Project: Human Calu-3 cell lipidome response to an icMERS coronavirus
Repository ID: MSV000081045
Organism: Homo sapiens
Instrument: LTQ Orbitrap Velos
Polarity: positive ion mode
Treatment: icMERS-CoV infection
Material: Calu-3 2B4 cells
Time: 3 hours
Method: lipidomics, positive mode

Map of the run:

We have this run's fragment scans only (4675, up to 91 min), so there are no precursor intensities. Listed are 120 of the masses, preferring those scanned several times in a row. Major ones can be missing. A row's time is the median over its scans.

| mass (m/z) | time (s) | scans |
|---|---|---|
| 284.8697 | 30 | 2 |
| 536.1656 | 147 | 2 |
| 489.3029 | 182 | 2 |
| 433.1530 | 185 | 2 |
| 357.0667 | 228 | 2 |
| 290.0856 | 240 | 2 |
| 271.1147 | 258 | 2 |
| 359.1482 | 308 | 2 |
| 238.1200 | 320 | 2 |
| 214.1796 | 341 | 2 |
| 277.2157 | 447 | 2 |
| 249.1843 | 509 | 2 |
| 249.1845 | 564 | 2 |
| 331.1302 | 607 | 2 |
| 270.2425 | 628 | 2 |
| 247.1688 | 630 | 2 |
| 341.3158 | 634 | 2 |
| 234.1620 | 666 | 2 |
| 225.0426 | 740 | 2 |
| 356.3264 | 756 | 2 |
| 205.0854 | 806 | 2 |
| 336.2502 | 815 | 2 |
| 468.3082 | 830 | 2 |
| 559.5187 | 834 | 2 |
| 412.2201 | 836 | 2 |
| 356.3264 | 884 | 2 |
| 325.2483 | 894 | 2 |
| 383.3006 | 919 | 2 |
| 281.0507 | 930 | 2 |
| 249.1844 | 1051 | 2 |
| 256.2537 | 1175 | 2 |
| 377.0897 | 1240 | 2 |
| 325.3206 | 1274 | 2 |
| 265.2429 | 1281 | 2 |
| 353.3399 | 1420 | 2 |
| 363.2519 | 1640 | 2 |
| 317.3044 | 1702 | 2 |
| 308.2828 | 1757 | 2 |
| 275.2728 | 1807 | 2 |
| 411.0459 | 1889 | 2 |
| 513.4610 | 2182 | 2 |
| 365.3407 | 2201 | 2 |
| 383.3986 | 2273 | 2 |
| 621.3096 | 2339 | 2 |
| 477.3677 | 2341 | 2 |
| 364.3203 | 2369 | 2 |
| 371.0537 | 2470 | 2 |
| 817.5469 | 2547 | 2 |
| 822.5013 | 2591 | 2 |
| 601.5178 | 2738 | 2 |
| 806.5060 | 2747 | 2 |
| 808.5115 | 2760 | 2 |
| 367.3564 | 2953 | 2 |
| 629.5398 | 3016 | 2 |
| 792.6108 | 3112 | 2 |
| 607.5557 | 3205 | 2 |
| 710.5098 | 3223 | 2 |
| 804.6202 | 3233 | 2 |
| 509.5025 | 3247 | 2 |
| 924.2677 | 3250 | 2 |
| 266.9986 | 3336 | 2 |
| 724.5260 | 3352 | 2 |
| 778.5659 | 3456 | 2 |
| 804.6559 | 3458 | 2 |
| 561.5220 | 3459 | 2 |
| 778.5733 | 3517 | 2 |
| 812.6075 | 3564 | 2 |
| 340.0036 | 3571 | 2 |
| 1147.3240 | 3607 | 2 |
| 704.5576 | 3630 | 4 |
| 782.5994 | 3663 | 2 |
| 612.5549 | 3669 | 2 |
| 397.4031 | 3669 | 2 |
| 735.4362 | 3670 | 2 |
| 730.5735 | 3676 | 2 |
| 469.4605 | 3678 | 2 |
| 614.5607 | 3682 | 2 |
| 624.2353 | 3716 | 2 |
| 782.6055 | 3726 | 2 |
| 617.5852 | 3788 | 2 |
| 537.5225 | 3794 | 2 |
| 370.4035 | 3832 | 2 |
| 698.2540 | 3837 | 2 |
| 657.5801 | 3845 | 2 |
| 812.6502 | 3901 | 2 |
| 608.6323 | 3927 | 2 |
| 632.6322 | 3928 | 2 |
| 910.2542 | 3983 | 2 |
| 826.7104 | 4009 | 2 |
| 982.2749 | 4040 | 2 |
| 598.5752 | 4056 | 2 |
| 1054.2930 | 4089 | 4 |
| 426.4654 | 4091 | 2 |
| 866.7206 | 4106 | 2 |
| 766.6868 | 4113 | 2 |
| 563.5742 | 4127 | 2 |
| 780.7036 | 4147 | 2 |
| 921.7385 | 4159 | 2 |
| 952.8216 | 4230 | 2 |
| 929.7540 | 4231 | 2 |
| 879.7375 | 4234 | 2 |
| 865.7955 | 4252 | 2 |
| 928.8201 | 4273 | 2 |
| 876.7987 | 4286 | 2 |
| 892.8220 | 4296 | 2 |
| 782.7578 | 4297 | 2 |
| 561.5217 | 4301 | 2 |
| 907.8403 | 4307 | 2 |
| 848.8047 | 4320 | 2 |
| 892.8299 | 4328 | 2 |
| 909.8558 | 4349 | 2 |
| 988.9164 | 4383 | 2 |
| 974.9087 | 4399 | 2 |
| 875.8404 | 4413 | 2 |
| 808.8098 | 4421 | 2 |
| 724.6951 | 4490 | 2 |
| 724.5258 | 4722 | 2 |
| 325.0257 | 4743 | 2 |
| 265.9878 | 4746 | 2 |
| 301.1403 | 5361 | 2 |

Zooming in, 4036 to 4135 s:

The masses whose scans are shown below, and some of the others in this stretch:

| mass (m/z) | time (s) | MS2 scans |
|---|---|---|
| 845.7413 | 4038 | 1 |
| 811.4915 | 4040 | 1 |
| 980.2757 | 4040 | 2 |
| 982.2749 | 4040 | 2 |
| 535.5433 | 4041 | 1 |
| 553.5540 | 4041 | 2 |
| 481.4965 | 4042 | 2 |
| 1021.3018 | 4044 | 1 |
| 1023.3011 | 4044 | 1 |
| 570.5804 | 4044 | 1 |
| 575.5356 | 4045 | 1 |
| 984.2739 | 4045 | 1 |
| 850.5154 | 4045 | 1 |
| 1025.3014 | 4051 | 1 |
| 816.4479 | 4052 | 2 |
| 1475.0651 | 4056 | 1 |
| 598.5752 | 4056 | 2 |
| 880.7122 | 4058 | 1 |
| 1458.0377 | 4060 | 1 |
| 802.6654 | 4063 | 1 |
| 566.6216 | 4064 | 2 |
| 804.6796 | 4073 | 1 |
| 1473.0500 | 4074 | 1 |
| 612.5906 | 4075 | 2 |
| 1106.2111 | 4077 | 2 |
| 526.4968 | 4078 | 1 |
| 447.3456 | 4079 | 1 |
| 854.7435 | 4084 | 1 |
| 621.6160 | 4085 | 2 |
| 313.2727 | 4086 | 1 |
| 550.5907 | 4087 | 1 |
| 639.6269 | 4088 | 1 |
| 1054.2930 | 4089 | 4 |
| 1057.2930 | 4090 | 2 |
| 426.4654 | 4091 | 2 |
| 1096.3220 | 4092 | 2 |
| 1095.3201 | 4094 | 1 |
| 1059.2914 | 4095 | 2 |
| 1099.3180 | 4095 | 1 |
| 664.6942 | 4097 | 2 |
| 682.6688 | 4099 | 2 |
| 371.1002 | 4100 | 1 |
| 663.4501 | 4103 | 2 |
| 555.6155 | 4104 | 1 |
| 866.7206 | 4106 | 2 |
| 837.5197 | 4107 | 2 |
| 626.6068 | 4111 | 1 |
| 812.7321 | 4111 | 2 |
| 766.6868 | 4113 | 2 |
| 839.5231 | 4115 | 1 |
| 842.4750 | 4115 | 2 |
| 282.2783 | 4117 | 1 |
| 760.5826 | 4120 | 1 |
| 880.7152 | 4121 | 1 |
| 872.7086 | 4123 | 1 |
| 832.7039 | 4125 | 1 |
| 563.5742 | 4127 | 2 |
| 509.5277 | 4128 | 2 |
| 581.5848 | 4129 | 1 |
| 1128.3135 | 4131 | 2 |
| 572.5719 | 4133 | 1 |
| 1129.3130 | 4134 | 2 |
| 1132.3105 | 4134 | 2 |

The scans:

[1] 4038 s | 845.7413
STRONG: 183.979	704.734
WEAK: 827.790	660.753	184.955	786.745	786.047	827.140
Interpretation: Tentative composition C49H102N2O6P+. This scan alone may not settle the call.

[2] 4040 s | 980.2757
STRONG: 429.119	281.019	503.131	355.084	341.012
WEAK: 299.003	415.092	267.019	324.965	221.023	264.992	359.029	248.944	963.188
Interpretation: Reads as siloxane background ion. This scan alone may not settle the call.

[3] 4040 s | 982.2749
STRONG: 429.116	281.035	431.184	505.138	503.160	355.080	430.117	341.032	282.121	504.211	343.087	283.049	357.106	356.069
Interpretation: Reads as siloxane background ion. This scan alone may not settle the call.

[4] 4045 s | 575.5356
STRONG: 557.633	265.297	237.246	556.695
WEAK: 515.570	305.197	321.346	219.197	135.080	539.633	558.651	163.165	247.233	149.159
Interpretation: Tentative composition C36H72NaO3+. This ion alone may not settle the call.

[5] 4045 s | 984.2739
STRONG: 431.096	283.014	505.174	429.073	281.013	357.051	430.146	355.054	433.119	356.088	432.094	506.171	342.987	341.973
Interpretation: Reads as siloxane background ion. This scan alone may not settle the call.

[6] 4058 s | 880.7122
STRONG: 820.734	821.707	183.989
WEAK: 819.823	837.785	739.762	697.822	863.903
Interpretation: Tentative composition C50H100NNaO7P+. This ion alone may not settle the call.

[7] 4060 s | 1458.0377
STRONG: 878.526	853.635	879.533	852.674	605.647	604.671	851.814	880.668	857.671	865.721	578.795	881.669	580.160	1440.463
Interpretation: Tentative composition C81H151O17P2+. This ion alone may not settle the call. Much of the strong signal is not assigned to this ion.

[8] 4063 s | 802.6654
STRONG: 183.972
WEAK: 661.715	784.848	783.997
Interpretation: Tentative composition C46H93NO7P+. This scan alone may not settle the call. Much of the strong signal is not assigned to this ion.

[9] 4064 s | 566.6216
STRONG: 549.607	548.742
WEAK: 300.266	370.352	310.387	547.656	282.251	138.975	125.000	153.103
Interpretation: Tentative composition C38H80NO+. This scan alone may not settle the call. Much of the strong signal is not assigned to this ion.

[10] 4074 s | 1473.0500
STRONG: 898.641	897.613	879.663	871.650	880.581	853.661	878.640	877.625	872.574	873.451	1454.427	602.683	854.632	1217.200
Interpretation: Tentative composition C81H152NO17P2+. Much of the strong signal is not assigned to this ion.

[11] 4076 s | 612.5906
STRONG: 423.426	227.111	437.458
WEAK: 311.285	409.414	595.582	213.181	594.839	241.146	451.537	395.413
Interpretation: Tentative composition C38H78NO4+. This scan alone may not settle the call.

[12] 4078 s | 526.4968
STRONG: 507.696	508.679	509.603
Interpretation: Reads as inorganic or metal-containing ion. This scan alone may not settle the call.

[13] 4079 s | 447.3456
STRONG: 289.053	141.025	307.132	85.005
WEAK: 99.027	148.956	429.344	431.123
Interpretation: Tentative composition C28H47O4+. This scan alone may not settle the call. Much of the strong signal is not assigned to this ion.

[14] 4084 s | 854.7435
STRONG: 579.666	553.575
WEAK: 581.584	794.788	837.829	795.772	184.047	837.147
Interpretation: Ion formula C51H100NO8+; adduct and structure open. This scan alone may not settle the call.

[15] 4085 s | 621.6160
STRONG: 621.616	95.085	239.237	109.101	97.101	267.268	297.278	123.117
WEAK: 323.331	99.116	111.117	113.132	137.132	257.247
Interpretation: Formula candidates: C41H81O3+ 0.82. Top candidate: [M+H]+ of C41H80O3. Assuming C41H81O3+: assigned product ions: 323.331 C22H43O+, 297.278 C19H37O2+, 267.268 C18H35O+, 257.247 C16H33O2+, 239.237 C16H31O+, 137.132 C10H17+, 123.117 C9H15+, 113.132 C8H17+, 111.117 C8H15+, 109.101 C8H13+, 99.116 C7H15+, 97.101 C7H13+, 95.085 C7H11+.

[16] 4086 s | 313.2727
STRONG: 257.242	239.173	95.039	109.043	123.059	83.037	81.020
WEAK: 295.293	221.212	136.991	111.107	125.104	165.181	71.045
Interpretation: Tentative composition C19H37O3+. This scan alone may not settle the call. Much of the strong signal is not assigned to this ion.

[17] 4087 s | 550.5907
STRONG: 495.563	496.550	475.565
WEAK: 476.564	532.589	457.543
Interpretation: Reads as inorganic or metal-containing ion.

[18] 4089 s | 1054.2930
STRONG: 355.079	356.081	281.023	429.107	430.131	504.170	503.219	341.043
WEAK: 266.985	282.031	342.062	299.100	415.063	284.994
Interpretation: Reads as siloxane background ion. This scan alone may not settle the call.

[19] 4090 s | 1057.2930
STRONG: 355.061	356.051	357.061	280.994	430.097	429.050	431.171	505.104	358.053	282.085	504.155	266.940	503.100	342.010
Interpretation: Reads as siloxane background ion. This scan alone may not settle the call.

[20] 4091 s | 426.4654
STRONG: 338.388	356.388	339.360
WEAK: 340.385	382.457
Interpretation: Ion formula C28H60NO+; adduct and structure open. This scan alone may not settle the call.
Fragment ions:
339.360 C23H47O+ (C5H13N lost)
356.388 C23H50NO+ (C5H10 lost)

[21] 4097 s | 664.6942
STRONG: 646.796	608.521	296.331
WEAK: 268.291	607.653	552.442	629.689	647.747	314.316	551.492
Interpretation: Reads as inorganic or metal-containing ion.

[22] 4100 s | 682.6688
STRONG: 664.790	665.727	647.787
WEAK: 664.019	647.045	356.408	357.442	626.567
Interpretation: Tentative composition C43H88NO4+. Much of the strong signal is not assigned to this ion.

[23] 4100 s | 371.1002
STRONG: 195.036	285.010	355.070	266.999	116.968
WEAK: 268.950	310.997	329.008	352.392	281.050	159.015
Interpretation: Reads as siloxane background ion.

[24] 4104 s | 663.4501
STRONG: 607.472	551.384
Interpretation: Ion formula C42H64O4P+; adduct and structure open. This scan alone may not settle the call.

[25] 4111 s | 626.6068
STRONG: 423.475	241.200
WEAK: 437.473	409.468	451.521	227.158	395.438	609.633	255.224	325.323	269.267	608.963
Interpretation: Tentative composition C39H80NO4+.

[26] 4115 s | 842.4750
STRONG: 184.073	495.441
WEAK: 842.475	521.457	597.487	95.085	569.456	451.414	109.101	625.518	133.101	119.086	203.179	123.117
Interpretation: Small ions: 133.101 C10H13+, 123.117 C9H15+, 119.086 C9H11+, 109.101 C8H13+, 95.085 C7H11+.

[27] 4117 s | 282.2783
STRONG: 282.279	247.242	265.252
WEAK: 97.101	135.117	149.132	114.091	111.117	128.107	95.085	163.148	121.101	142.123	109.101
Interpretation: Tentatively the lipid FA 18:1 amide (C18H35NO, [M+H]+).
Fragment ions:
95.085 C7H11+ (C11H25NO lost)
97.101 C7H13+ (C11H23NO lost)
109.101 C8H13+ (C10H23NO lost)
111.117 C8H15+ (C10H21NO lost)
114.091 C6H12NO+ (C12H24 lost)
121.101 C9H13+
128.107 C7H14NO+ (C11H22 lost)
135.117 C10H15+
142.123 C8H16NO+ (C10H20 lost)
149.132 C11H17+
247.242 C18H31+ (H2O + NH3 lost)
265.252 C18H33O+ (NH3 lost)
282.279 precursor

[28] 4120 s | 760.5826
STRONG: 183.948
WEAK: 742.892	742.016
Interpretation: Ion formula C42H83NO8P+; adduct and structure open. This scan alone may not settle the call. Much of the strong signal is not assigned to this ion.

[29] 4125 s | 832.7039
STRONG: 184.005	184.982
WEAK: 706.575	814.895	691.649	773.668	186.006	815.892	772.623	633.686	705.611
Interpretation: Tentative composition C48H97NO7P+. The selected precursor is its M+2 isotope peak.

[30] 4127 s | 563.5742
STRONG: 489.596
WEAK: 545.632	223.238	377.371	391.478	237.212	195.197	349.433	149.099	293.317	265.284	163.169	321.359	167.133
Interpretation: Tentative composition C38H75O2+. This scan alone may not settle the call. Much of the strong signal is not assigned to this ion.

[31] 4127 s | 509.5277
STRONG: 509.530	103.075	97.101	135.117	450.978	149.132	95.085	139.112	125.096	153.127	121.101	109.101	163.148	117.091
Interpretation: [M+H]+ of C34H68O2; a weak lead is Methyl Tritriacontanoate, CCCCCCCCCCCCCCCCCCCCCCCCCCCCCCCCC(=O)OC or something close to it. Class: Fatty Acyls.
Fragment ions:
95.085 C7H11+
97.101 C7H13+
103.075 C5H11O2+
109.101 C8H13+
117.091 C6H13O2+
121.101 C9H13+
125.096 C8H13O+
135.117 C10H15+
139.112 C9H15O+
149.132 C11H17+
153.127 C10H17O+
163.148 C12H19+
509.530 precursor
Candidates for C34H68O2 [M+H]+, with the chance of each:
Methyl Tritriacontanoate, CCCCCCCCCCCCCCCCCCCCCCCCCCCCCCCCC(=O)OC 14%
decyl tetracosanoate, CCCCCCCCCCCCCCCCCCCCCCCC(=O)OCCCCCCCCCC 8%
octyl hexacosanoate, CCCCCCCCCCCCCCCCCCCCCCCCCC(=O)OCCCCCCCC 6%
something else 72%

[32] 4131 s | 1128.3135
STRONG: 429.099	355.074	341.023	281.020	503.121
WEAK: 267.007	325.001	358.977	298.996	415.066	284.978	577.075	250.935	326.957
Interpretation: Reads as siloxane background ion. This scan alone may not settle the call.

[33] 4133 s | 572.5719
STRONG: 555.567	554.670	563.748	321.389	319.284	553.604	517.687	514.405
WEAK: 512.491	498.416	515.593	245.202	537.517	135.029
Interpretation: Ion formula C37H75NNaO+; adduct and structure open. This ion alone may not settle the call.

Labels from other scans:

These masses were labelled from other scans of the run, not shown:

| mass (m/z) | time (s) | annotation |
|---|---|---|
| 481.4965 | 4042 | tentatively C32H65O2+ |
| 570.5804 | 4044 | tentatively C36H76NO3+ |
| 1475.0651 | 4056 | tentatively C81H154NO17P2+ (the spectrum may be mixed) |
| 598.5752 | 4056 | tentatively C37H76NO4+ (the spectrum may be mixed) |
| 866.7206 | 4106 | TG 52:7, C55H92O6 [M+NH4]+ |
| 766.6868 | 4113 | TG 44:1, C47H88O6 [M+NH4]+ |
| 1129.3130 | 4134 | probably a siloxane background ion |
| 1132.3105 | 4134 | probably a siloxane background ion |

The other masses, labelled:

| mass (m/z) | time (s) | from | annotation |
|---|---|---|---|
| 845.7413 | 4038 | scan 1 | tentatively C49H102N2O6P+ |
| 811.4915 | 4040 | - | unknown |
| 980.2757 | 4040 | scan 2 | probably a siloxane background ion |
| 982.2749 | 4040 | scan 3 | probably a siloxane background ion |
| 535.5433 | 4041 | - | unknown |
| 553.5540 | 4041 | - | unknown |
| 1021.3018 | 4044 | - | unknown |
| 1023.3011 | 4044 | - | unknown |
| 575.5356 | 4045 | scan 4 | tentatively C36H72NaO3+ |
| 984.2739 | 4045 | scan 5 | probably a siloxane background ion |
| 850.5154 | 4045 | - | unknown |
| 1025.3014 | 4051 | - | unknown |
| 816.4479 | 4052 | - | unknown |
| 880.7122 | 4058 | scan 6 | tentatively C50H100NNaO7P+ |
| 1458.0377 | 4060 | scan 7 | tentatively C81H151O17P2+ (the spectrum may be mixed) |
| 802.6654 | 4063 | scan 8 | tentatively C46H93NO7P+ (the spectrum may be mixed) |
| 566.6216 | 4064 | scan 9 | tentatively C38H80NO+ (the spectrum may be mixed) |
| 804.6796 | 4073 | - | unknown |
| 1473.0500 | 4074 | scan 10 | tentatively C81H152NO17P2+ (the spectrum may be mixed) |
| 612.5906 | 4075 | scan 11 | tentatively C38H78NO4+ |
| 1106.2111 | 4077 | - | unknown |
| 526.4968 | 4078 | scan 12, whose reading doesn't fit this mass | unknown |
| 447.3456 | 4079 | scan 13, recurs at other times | tentatively C28H47O4+ (the spectrum may be mixed) (perhaps background, or a peak's tail) |
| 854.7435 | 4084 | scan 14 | probably C51H100NO8+ |
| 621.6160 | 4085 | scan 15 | unknown |
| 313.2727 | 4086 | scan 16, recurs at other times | tentatively C19H37O3+ (the spectrum may be mixed) (perhaps background, or a peak's tail) |
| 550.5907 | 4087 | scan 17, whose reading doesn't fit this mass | unknown |
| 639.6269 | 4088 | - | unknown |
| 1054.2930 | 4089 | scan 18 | probably a siloxane background ion |
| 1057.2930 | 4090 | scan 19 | probably a siloxane background ion |
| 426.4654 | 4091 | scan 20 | probably C28H60NO+ |
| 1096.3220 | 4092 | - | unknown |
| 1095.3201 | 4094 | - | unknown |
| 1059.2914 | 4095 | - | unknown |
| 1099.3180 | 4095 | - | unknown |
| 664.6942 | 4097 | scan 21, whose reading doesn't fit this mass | unknown |
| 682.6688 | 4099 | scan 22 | tentatively C43H88NO4+ (the spectrum may be mixed) |
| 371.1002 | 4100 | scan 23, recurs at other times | probably a siloxane background ion (perhaps background, or a peak's tail) |
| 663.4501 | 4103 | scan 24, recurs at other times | probably C42H64O4P+ (perhaps background, or a peak's tail) |
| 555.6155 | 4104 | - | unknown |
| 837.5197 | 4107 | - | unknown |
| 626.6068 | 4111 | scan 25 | tentatively C39H80NO4+ |
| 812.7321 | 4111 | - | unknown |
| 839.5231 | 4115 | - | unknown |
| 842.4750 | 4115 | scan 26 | unknown |
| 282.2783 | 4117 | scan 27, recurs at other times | tentatively FA 18:1 amide, C18H35NO [M+H]+, usually a lab contaminant (perhaps background, or a peak's tail) |
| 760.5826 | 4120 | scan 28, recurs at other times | probably C42H83NO8P+ (the spectrum may be mixed) (perhaps background, or a peak's tail) |
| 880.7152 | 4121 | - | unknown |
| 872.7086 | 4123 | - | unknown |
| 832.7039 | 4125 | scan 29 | perhaps an isotope peak of C48H97NO7P+ |
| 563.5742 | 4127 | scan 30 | tentatively C38H75O2+ (the spectrum may be mixed) |
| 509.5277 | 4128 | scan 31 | tentatively Methyl Tritriacontanoate or an isomer, C34H68O2 [M+H]+ |
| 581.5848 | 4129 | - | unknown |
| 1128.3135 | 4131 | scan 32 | probably a siloxane background ion |
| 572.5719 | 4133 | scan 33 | probably C37H75NNaO+ |